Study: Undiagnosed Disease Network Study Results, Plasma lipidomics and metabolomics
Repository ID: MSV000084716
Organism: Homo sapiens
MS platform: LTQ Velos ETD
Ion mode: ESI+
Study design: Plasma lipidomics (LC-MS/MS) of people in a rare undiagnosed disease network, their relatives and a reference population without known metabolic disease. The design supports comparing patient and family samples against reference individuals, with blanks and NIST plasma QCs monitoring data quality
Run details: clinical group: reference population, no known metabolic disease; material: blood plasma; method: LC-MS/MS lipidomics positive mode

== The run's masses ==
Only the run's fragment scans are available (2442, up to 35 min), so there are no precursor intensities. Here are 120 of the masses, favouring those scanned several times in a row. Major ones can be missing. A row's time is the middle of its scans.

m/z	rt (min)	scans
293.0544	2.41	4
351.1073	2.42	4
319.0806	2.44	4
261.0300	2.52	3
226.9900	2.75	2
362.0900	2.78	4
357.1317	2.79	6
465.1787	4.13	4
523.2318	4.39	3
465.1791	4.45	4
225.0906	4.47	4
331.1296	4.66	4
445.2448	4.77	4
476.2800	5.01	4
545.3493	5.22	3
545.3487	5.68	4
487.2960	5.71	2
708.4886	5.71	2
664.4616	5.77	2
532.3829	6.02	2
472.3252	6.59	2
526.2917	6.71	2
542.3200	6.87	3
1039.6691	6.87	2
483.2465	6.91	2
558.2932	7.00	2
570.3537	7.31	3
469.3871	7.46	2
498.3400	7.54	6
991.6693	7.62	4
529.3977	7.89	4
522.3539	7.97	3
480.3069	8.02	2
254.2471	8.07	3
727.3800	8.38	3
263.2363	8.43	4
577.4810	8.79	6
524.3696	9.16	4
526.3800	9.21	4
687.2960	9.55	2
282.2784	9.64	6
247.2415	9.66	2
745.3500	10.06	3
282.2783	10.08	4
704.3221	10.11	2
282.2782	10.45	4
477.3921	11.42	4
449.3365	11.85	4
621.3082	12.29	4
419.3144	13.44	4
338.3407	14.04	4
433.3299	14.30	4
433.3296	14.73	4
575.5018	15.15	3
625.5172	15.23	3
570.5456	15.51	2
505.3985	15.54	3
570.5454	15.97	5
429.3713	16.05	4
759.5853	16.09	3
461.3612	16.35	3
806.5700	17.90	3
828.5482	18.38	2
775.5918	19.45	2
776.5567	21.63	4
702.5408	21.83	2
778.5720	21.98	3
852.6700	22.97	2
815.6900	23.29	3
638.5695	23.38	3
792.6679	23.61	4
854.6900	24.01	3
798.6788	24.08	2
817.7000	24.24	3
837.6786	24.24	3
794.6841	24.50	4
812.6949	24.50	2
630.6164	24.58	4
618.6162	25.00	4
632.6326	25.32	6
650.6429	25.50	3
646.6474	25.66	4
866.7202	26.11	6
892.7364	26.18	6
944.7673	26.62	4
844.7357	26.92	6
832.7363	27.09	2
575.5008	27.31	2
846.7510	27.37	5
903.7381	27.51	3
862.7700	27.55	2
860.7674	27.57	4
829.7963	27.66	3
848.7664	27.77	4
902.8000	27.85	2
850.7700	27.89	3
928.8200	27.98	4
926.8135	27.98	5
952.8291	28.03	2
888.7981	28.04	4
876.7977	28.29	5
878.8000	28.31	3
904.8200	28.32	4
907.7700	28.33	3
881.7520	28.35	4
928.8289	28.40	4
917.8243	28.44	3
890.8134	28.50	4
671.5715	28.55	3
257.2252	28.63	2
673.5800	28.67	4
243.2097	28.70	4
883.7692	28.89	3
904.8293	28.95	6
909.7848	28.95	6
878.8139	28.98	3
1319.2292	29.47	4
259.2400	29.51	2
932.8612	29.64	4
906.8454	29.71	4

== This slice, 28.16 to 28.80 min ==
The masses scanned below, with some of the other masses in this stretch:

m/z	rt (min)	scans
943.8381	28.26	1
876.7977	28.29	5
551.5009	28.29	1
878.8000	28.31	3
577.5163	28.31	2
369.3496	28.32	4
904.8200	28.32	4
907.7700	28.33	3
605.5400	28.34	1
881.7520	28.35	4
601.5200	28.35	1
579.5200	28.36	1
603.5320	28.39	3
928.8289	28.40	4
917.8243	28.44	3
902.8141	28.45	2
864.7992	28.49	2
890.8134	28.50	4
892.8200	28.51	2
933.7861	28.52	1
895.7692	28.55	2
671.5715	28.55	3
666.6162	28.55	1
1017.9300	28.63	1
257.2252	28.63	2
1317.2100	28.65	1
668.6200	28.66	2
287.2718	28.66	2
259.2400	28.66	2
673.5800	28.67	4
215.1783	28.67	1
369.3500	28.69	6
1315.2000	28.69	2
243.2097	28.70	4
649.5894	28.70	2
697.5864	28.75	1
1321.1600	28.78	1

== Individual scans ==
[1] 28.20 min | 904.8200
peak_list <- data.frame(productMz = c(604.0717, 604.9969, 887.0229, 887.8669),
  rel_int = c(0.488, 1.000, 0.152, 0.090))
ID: Tentative composition C57H108NO6+. The selected precursor is its M+2 isotope peak.

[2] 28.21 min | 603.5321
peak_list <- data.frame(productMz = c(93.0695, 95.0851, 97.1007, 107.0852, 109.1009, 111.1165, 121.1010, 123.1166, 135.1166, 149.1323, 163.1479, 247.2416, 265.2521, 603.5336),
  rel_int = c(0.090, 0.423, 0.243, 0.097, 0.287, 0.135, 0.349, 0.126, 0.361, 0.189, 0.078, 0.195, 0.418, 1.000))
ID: The ion is C39H71O4+. Estimated probability 1.00. Likely class: Glycerolipids.
Peak assignments:
- 93.0695 = C7H9+
- 95.0851 = C7H11+
- 97.1007 = C7H13+
- 107.0852 = C8H11+
- 109.1009 = C8H13+
- 111.1165 = C8H15+
- 121.1010 = C9H13+
- 123.1166 = C9H15+
- 135.1166 = C10H15+
- 149.1323 = C11H17+
- 163.1479 = C12H19+
- 247.2416 = C18H31+
- 265.2521 = C18H33O+
- 603.5336 = C39H71O4+ precursor

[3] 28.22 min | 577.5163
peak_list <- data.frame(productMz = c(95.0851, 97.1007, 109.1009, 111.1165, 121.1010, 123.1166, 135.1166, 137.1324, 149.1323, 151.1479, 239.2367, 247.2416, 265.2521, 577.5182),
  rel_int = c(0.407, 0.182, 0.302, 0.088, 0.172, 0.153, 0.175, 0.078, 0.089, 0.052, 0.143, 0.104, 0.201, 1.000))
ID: The ion is C37H69O4+. Estimated probability 1.00. Likely class: Glycerolipids.
Peak assignments:
- 95.0851 = C7H11+
- 97.1007 = C7H13+
- 109.1009 = C8H13+
- 111.1165 = C8H15+
- 121.1010 = C9H13+
- 123.1166 = C9H15+
- 135.1166 = C10H15+
- 137.1324 = C10H17+
- 149.1323 = C11H17+
- 151.1479 = C11H19+
- 239.2367 = C16H31O+
- 247.2416 = C18H31+
- 265.2521 = C18H33O+
- 577.5182 = C37H69O4+ precursor

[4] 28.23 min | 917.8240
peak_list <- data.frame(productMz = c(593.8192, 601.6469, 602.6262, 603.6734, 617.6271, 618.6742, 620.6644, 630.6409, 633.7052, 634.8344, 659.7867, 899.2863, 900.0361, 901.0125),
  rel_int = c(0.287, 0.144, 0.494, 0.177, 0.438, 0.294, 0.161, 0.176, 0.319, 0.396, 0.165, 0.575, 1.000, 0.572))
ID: Tentative composition C57H109N2O6+. This ion alone may not settle the call.

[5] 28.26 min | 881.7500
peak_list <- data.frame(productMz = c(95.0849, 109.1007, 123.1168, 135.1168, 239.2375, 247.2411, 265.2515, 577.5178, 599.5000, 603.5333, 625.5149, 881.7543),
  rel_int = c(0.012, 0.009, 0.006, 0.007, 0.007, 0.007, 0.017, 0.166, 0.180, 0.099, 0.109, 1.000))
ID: Ion C55H102NaO6+, likely [M+Na]+ of C55H102O6; structure open. Estimated probability 0.98. Likely class: Glycerolipids.
Peak assignments:
- 95.0849 = C7H11+
- 109.1007 = C8H13+
- 265.2515 = C18H33O+
- 577.5178 = C37H69O4+
- 603.5333 = C39H71O4+
- 625.5149 = C39H70NaO4+
- 881.7543 = C55H102NaO6+ precursor

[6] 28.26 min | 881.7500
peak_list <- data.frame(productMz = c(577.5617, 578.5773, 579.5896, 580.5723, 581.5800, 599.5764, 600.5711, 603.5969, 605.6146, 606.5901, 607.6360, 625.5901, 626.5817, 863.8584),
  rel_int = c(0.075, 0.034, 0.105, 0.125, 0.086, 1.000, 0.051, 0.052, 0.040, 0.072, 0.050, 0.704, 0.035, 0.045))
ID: Ion C55H102NaO6+, likely [M+Na]+ of C55H102O6; structure open. Estimated probability 0.91. Likely class: Glycerolipids. This scan alone may not settle the call.
Peak assignments:
- 599.5764 = C41H75O2+
- 607.6360 = C41H83O2+
- 625.5901 = C43H77O2+

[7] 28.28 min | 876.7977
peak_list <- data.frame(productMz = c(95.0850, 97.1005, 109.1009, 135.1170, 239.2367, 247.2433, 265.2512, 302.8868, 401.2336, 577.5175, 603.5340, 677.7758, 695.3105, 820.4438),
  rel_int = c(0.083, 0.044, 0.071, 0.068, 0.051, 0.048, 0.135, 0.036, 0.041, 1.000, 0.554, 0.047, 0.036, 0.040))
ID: Comes out with scan 5, and the two masses fit one molecule, C55H102O6, as [M+Na]+ there and [M+NH4]+ here. triacylglycerol; TG 52:2; C55H102O6; [M+NH4]+. Only the total of carbons and double bonds is known.
Peak assignments:
- 95.0850 = C7H11+
- 97.1005 = C7H13+
- 109.1009 = C8H13+
- 135.1170 = C10H15+
- 239.2367 = C16H31O+
- 265.2512 = C18H33O+
- 577.5175 = C37H69O4+
- 603.5340 = C39H71O4+

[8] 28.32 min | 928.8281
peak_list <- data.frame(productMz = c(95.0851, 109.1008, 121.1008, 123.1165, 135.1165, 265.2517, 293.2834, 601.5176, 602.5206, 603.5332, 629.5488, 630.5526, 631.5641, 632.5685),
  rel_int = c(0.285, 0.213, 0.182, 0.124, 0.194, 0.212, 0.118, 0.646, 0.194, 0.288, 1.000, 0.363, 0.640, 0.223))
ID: Lipid: TG 56:4 (C59H106O6, [M+NH4]+).
Peak assignments:
- 95.0851 = C7H11+
- 109.1008 = C8H13+
- 121.1008 = C9H13+
- 123.1165 = C9H15+
- 135.1165 = C10H15+
- 265.2517 = C18H33O+
- 293.2834 = C20H37O+
- 601.5176 = C39H69O4+
- 603.5332 = C39H71O4+
- 629.5488 = C41H73O4+
- 631.5641 = C41H75O4+

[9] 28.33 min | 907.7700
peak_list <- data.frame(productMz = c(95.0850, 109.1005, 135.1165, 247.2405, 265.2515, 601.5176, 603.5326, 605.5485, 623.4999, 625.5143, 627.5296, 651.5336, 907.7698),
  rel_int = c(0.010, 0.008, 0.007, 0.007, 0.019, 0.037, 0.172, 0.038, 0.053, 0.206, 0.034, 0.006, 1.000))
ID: Ion C57H104NaO6+, likely [M+Na]+ of C57H104O6; structure open. Estimated probability 0.96. Likely class: Glycerolipids.
Peak assignments:
- 95.0850 = C7H11+
- 265.2515 = C18H33O+
- 601.5176 = C39H69O4+
- 623.4999 = C39H68NaO4+
- 625.5143 = C39H70NaO4+
- 627.5296 = C39H72NaO4+
- 907.7698 = C57H104NaO6+ precursor

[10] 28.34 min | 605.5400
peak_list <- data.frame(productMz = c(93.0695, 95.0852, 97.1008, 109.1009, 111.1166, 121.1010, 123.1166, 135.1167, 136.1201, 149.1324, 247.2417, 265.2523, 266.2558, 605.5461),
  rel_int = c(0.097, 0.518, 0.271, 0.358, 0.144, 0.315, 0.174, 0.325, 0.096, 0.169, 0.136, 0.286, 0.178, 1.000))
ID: Low-mass fragments fit 149.1324 C11H17+, 135.1167 C10H15+, 123.1166 C9H15+, 121.1010 C9H13+, 111.1166 C8H15+, 109.1009 C8H13+, 97.1008 C7H13+, 95.0852 C7H11+, 93.0695 C7H9+. Formula: undetermined. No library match.

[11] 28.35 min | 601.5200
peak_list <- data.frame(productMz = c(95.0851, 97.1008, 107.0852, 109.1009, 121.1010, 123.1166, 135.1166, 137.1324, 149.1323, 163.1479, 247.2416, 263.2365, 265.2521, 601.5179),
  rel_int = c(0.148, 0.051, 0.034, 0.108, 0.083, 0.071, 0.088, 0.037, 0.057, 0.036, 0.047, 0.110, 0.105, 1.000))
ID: Ion C39H69O4+, likely [M+H-H2O]+ of C39H70O5; structure open. Estimated probability 0.85.
Peak assignments:
- 95.0851 = C7H11+
- 97.1008 = C7H13+
- 107.0852 = C8H11+
- 109.1009 = C8H13+
- 121.1010 = C9H13+
- 123.1166 = C9H15+
- 135.1166 = C10H15+
- 137.1324 = C10H17+
- 149.1323 = C11H17+
- 163.1479 = C12H19+
- 247.2416 = C18H31+
- 263.2365 = C18H31O+
- 265.2521 = C18H33O+
- 601.5179 = C39H69O4+ precursor

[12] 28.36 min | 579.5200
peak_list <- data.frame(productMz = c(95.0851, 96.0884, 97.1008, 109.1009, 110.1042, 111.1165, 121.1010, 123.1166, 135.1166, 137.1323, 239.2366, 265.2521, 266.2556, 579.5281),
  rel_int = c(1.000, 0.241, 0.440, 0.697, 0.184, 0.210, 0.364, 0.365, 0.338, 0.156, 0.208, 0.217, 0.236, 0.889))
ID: Low-mass fragments fit 137.1323 C10H17+, 135.1166 C10H15+, 123.1166 C9H15+, 121.1010 C9H13+, 111.1165 C8H15+, 109.1009 C8H13+, 97.1008 C7H13+, 95.0851 C7H11+. Formula: undetermined. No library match.

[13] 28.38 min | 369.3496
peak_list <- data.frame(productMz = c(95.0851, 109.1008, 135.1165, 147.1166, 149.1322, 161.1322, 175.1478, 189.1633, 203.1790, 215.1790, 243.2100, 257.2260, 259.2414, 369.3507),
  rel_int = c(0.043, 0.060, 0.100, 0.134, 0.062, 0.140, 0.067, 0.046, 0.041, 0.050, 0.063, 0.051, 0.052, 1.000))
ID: The ion is C27H45+. Estimated probability 1.00. Likely class: Steroids and steroid derivatives.
Peak assignments:
- 95.0851 = C7H11+
- 109.1008 = C8H13+
- 135.1165 = C10H15+
- 147.1166 = C11H15+
- 149.1322 = C11H17+
- 161.1322 = C12H17+
- 175.1478 = C13H19+
- 189.1633 = C14H21+
- 203.1790 = C15H23+
- 215.1790 = C16H23+
- 243.2100 = C18H27+
- 257.2260 = C19H29+
- 259.2414 = C19H31+
- 369.3507 = C27H45+ precursor

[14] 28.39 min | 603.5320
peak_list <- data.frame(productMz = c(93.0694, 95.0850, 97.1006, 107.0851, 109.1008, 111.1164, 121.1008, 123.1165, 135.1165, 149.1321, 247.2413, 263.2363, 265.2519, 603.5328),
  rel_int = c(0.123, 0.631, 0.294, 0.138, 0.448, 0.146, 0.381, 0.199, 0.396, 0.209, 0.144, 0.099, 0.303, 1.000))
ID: The ion is C39H71O4+. Estimated probability 1.00. Likely class: Glycerolipids.
Peak assignments:
- 93.0694 = C7H9+
- 95.0850 = C7H11+
- 97.1006 = C7H13+
- 107.0851 = C8H11+
- 109.1008 = C8H13+
- 111.1164 = C8H15+
- 121.1008 = C9H13+
- 123.1165 = C9H15+
- 135.1165 = C10H15+
- 149.1321 = C11H17+
- 247.2413 = C18H31+
- 263.2363 = C18H31O+
- 265.2519 = C18H33O+
- 603.5328 = C39H71O4+ precursor

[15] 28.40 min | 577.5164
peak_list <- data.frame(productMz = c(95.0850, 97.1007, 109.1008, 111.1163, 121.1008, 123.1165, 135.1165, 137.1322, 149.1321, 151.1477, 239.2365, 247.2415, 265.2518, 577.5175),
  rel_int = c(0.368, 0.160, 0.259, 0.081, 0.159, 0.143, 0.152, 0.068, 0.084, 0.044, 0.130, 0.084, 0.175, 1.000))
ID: The ion is C37H69O4+. Estimated probability 1.00. Likely class: Glycerolipids.
Peak assignments:
- 95.0850 = C7H11+
- 97.1007 = C7H13+
- 109.1008 = C8H13+
- 111.1163 = C8H15+
- 121.1008 = C9H13+
- 123.1165 = C9H15+
- 135.1165 = C10H15+
- 137.1322 = C10H17+
- 149.1321 = C11H17+
- 151.1477 = C11H19+
- 239.2365 = C16H31O+
- 247.2415 = C18H31+
- 265.2518 = C18H33O+
- 577.5175 = C37H69O4+ precursor

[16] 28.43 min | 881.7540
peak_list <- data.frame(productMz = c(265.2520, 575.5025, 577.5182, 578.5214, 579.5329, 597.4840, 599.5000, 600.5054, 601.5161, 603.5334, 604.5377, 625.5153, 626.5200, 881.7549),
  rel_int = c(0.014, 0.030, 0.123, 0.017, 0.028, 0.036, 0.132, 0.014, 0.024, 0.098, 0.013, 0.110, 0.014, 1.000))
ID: Elutes with scan 7, and the two masses fit one molecule, C55H102O6, as [M+NH4]+ there and [M+Na]+ here. So this ion is probably C55H102NaO6+.
Peak assignments:
- 265.2520 = C18H33O+
- 575.5025 = C37H67O4+
- 577.5182 = C37H69O4+
- 597.4840 = C37H66NaO4+
- 603.5334 = C39H71O4+
- 625.5153 = C39H70NaO4+
- 881.7549 = C55H102NaO6+ precursor

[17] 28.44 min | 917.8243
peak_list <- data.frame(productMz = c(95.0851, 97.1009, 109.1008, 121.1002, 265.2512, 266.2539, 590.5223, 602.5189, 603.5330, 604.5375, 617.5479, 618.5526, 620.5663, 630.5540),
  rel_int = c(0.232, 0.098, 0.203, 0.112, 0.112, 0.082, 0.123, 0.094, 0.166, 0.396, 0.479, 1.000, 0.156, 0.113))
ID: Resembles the [M+NH4]+ spectrum of TG 53:3 (m/z 888.8015); the precursor differs by +CH3N. Ion C57H109N2O6+, neutral C57H105NO6. The scaffold is a hypothesis.
Peak assignments:
- 95.0851 = C7H11+
- 97.1009 = C7H13+
- 109.1008 = C8H13+
- 121.1002 = C9H13+
- 265.2512 = C18H33O+
- 603.5330 = C39H71O4+
- 617.5479 = C40H73O4+

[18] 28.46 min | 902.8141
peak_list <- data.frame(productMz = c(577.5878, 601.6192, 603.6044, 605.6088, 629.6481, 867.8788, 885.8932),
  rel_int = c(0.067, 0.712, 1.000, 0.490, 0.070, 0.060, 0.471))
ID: The ion is C57H108NO6+. Estimated probability 0.94.
Peak assignments:
- 603.6044 = C41H79O2+

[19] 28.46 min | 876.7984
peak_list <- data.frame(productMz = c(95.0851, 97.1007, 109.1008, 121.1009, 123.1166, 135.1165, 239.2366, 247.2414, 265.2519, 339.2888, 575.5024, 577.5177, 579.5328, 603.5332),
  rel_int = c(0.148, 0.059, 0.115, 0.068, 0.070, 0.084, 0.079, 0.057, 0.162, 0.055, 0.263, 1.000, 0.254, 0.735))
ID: This mass peaks at the same time as that of scan 5, and the two masses fit one molecule, C55H102O6, as [M+Na]+ there and [M+NH4]+ here. Lipid: TG 52:2 (C55H102O6, [M+NH4]+).
Peak assignments:
- 95.0851 = C7H11+
- 97.1007 = C7H13+
- 109.1008 = C8H13+
- 121.1009 = C9H13+
- 123.1166 = C9H15+
- 135.1165 = C10H15+
- 239.2366 = C16H31O+
- 247.2414 = C18H31+
- 265.2519 = C18H33O+
- 339.2888 = C21H39O3+
- 575.5024 = C37H67O4+
- 577.5177 = C37H69O4+
- 579.5328 = C37H71O4+
- 603.5332 = C39H71O4+

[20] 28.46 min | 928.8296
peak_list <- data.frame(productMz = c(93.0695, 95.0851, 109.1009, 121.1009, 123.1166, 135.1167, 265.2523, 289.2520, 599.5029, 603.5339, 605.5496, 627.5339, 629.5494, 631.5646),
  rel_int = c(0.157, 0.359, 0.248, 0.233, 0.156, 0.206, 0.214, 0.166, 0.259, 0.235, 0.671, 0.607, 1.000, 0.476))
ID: [M+NH4]+ of TG 56:4, C59H106O6 (rule-based lipid annotation). Only the total of carbons and double bonds is known.
Peak assignments:
- 93.0695 = C7H9+
- 95.0851 = C7H11+
- 109.1009 = C8H13+
- 121.1009 = C9H13+
- 123.1166 = C9H15+
- 135.1167 = C10H15+
- 265.2523 = C18H33O+
- 289.2520 = C20H33O+
- 599.5029 = C39H67O4+
- 603.5339 = C39H71O4+
- 605.5496 = C39H73O4+
- 627.5339 = C41H71O4+
- 629.5494 = C41H73O4+
- 631.5646 = C41H75O4+

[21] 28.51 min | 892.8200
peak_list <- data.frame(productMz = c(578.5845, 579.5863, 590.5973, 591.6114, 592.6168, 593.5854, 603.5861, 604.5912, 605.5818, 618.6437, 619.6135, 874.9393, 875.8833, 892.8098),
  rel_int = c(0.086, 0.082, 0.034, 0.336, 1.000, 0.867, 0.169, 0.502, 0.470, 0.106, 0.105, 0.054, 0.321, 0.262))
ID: Tentative composition C56H108NO6+. The selected precursor is its M+2 isotope peak.

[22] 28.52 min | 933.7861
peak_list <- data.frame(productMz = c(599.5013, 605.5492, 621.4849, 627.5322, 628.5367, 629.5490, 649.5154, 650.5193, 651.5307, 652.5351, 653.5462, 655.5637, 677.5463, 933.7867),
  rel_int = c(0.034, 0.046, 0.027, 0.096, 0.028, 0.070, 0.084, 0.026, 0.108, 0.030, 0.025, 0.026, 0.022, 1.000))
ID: Tentative composition C59H106NaO6+.
Peak assignments:
- 605.5492 = C39H73O4+
- 621.4849 = C39H66NaO4+
- 629.5490 = C41H73O4+
- 649.5154 = C41H70NaO4+
- 653.5462 = C41H74NaO4+
- 677.5463 = C43H74NaO4+
- 933.7867 = C59H106NaO6+ precursor

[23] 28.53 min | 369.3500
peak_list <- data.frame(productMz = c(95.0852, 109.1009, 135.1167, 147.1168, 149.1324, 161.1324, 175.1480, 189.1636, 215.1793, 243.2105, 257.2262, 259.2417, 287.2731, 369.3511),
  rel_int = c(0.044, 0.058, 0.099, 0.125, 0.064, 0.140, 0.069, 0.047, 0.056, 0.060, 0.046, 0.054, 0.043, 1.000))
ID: The ion is C27H45+. Estimated probability 1.00. Likely class: Steroids and steroid derivatives.
Peak assignments:
- 95.0852 = C7H11+
- 109.1009 = C8H13+
- 135.1167 = C10H15+
- 147.1168 = C11H15+
- 149.1324 = C11H17+
- 161.1324 = C12H17+
- 175.1480 = C13H19+
- 189.1636 = C14H21+
- 215.1793 = C16H23+
- 243.2105 = C18H27+
- 257.2262 = C19H29+
- 259.2417 = C19H31+
- 287.2731 = C21H35+ (C6H10 lost)
- 369.3511 = C27H45+ precursor

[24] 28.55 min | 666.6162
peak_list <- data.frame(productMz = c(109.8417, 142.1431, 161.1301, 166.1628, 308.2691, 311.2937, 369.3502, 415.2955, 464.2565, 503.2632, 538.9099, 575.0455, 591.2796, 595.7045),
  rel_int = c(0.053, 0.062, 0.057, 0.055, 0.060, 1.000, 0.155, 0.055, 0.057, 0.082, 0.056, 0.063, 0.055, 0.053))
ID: Lipid CE 18:2 (C45H76O2, [M+NH4]+); chains and positions are not fixed. Estimated probability 0.91.
Peak assignments:
- 311.2937 = C20H39O2+
- 369.3502 = C27H45+

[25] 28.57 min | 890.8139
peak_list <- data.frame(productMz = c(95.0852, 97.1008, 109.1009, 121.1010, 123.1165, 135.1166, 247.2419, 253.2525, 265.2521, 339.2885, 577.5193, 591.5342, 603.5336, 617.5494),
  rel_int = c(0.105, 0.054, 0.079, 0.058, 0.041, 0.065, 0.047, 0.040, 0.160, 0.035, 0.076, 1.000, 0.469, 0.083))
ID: triacylglycerol; TG 53:2; C56H104O6; [M+NH4]+. Sum composition; the individual chains are not resolved.
Peak assignments:
- 95.0852 = C7H11+
- 97.1008 = C7H13+
- 109.1009 = C8H13+
- 121.1010 = C9H13+
- 123.1165 = C9H15+
- 135.1166 = C10H15+
- 247.2419 = C18H31+
- 265.2521 = C18H33O+
- 577.5193 = C37H69O4+
- 591.5342 = C38H71O4+
- 603.5336 = C39H71O4+
- 617.5494 = C40H73O4+

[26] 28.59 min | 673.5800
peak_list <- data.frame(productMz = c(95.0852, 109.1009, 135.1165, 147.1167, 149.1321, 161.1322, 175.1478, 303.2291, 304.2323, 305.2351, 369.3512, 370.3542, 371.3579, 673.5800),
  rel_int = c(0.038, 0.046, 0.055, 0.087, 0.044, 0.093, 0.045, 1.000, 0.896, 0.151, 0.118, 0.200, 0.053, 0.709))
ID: Low-mass fragments fit 161.1322 C12H17+, 147.1167 C11H15+, 135.1165 C10H15+. Formula: undetermined. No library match.

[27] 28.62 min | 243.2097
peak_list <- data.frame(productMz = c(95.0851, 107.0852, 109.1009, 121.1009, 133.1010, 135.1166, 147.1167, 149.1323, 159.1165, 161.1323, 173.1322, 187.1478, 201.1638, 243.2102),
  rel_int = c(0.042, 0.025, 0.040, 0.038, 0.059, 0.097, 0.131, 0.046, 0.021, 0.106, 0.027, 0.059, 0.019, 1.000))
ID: The ion is C18H27+. Estimated probability 1.00.
Peak assignments:
- 95.0851 = C7H11+
- 107.0852 = C8H11+
- 109.1009 = C8H13+
- 121.1009 = C9H13+
- 133.1010 = C10H13+
- 135.1166 = C10H15+
- 147.1167 = C11H15+ (C7H12 lost)
- 149.1323 = C11H17+ (C7H10 lost)
- 159.1165 = C12H15+ (C6H12 lost)
- 161.1323 = C12H17+ (C6H10 lost)
- 173.1322 = C13H17+ (C5H10 lost)
- 187.1478 = C14H19+ (C4H8 lost)
- 201.1638 = C15H21+ (C3H6 lost)
- 243.2102 = C18H27+ precursor

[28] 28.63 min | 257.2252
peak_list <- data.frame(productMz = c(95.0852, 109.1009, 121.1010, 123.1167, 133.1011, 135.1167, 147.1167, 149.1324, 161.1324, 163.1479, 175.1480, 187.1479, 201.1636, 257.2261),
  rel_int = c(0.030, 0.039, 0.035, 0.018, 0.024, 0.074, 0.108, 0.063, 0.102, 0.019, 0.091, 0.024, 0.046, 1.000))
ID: The ion is C19H29+. Estimated probability 1.00. Likely class: Steroids and steroid derivatives.
Peak assignments:
- 95.0852 = C7H11+
- 109.1009 = C8H13+
- 121.1010 = C9H13+
- 123.1167 = C9H15+
- 133.1011 = C10H13+
- 135.1167 = C10H15+
- 147.1167 = C11H15+
- 149.1324 = C11H17+
- 161.1324 = C12H17+ (C7H12 lost)
- 163.1479 = C12H19+ (C7H10 lost)
- 175.1480 = C13H19+ (C6H10 lost)
- 187.1479 = C14H19+ (C5H10 lost)
- 201.1636 = C15H21+ (C4H8 lost)
- 257.2261 = C19H29+ precursor

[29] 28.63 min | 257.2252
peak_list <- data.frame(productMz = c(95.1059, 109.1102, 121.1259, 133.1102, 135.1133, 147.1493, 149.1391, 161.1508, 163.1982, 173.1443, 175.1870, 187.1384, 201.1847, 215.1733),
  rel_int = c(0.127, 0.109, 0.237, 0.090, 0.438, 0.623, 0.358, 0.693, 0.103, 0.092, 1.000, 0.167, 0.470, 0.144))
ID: The ion is C19H29+. This scan alone may not settle the call. Much of the strong signal is not assigned to this ion.

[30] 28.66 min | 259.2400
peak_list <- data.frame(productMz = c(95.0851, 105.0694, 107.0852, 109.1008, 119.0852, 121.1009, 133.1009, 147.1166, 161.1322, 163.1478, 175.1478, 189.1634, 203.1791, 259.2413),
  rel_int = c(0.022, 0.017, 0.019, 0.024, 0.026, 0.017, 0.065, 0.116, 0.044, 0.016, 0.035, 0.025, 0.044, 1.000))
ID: The ion is C19H31+. Estimated probability 0.95.
Peak assignments:
- 95.0851 = C7H11+
- 105.0694 = C8H9+
- 107.0852 = C8H11+
- 109.1008 = C8H13+
- 119.0852 = C9H11+
- 121.1009 = C9H13+
- 133.1009 = C10H13+
- 147.1166 = C11H15+
- 161.1322 = C12H17+ (C7H14 lost)
- 163.1478 = C12H19+ (C7H12 lost)
- 175.1478 = C13H19+ (C6H12 lost)
- 189.1634 = C14H21+ (C5H10 lost)
- 203.1791 = C15H23+ (C4H8 lost)
- 259.2413 = C19H31+ precursor

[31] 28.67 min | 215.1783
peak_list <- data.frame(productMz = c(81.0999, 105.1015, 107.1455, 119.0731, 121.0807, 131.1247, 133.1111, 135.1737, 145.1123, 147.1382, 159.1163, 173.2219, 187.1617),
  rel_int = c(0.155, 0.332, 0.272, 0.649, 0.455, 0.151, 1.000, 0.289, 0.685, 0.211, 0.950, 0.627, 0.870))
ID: Mass differences fit C4H8 to 159.1163. Low-mass fragments fit 159.1163 C12H15+. Formula: undetermined. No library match.

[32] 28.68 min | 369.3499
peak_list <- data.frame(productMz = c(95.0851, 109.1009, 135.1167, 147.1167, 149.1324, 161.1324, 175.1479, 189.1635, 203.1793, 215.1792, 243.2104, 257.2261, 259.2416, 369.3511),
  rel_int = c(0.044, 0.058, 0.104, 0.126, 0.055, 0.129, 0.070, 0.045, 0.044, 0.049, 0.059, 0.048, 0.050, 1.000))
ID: The ion is C27H45+. Estimated probability 1.00. Likely class: Steroids and steroid derivatives.
Peak assignments:
- 95.0851 = C7H11+
- 109.1009 = C8H13+
- 135.1167 = C10H15+
- 147.1167 = C11H15+
- 149.1324 = C11H17+
- 161.1324 = C12H17+
- 175.1479 = C13H19+
- 189.1635 = C14H21+
- 203.1793 = C15H23+
- 215.1792 = C16H23+
- 243.2104 = C18H27+
- 257.2261 = C19H29+
- 259.2416 = C19H31+
- 369.3511 = C27H45+ precursor

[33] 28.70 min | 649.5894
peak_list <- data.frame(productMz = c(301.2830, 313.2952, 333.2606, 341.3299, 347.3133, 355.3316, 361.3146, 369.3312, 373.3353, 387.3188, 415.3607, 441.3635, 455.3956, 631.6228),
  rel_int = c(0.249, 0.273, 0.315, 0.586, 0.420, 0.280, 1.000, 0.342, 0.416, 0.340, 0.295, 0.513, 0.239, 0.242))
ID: Tentative composition C45H77O2+. This scan alone may not settle the call. Much of the strong signal is not assigned to this ion.

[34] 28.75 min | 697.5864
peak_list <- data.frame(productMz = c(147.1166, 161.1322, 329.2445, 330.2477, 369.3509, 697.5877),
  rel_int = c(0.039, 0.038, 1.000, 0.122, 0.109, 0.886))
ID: Ion C47H78NaO2+, likely [M+Na]+ of C47H78O2; structure open. Estimated probability 0.95. Likely class: Steroids and steroid derivatives.
Peak assignments:
- 329.2445 = C20H34NaO2+
- 369.3509 = C27H45+
- 697.5877 = C47H78NaO2+ precursor

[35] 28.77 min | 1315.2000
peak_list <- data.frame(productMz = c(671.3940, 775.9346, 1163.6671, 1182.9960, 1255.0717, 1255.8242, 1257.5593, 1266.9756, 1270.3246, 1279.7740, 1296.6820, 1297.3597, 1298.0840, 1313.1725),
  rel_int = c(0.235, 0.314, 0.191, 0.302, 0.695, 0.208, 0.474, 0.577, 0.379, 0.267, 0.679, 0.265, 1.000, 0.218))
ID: Tentative composition C90H156NO4+. This ion alone may not settle the call.

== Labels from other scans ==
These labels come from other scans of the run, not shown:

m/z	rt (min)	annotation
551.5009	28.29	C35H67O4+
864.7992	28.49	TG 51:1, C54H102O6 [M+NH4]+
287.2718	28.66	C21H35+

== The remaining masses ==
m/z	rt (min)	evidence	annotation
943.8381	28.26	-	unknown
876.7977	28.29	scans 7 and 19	TG 52:2, C55H102O6 [M+NH4]+
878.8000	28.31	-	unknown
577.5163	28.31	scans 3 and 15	C37H69O4+
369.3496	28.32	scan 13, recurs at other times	C27H45+ (perhaps background, or a peak's tail)
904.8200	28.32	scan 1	perhaps an isotope peak of C57H108NO6+
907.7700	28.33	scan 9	probably C57H104O6 [M+Na]+
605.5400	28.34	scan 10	unknown
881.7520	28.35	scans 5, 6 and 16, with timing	probably [M+Na]+ of the molecule that gives 876.7977 (TG 52:2)
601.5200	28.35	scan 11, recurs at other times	probably C39H70O5 [M+H-H2O]+ (perhaps background, or a peak's tail)
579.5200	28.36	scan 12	unknown
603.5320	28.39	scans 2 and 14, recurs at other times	C39H71O4+ (perhaps background, or a peak's tail)
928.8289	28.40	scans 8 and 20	TG 56:4, C59H106O6 [M+NH4]+
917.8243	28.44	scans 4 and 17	probably C57H105NO6 [M+NH4]+
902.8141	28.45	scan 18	C57H108NO6+
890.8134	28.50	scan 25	TG 53:2, C56H104O6 [M+NH4]+
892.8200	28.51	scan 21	perhaps an isotope peak of C56H108NO6+
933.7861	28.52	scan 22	tentatively C59H106NaO6+
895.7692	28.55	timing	probably [M+Na]+ of the molecule that gives 890.8134 (TG 53:2)
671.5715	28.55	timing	probably [M+Na]+ of the molecule that gives 666.6162 (CE 18:2)
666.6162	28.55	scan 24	CE 18:2, C45H76O2 [M+NH4]+
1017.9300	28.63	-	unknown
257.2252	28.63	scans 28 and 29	C19H29+
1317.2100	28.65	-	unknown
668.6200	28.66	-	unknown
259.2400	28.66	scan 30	C19H31+
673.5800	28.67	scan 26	unknown
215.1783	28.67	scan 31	unknown
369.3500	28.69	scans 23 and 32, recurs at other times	C27H45+ (perhaps background, or a peak's tail)
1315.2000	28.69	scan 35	tentatively C90H156NO4+
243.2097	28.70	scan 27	C18H27+
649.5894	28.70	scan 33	tentatively C45H77O2+ (the spectrum may be mixed)
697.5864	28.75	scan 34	probably C47H78O2 [M+Na]+
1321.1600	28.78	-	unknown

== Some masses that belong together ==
- At 28.29 min, 2 masses probably come from one molecule, TG 52:2 (C55H102O6): 876.7977 [M+NH4]+ and 881.7520 [M+Na]+.
- At 28.50 min, 2 masses probably come from one molecule, TG 53:2 (C56H104O6): 890.8134 [M+NH4]+ and 895.7692 [M+Na]+.
- At 28.55 min, 2 masses probably come from one molecule, CE 18:2 (C45H76O2): 666.6162 [M+NH4]+ and 671.5715 [M+Na]+.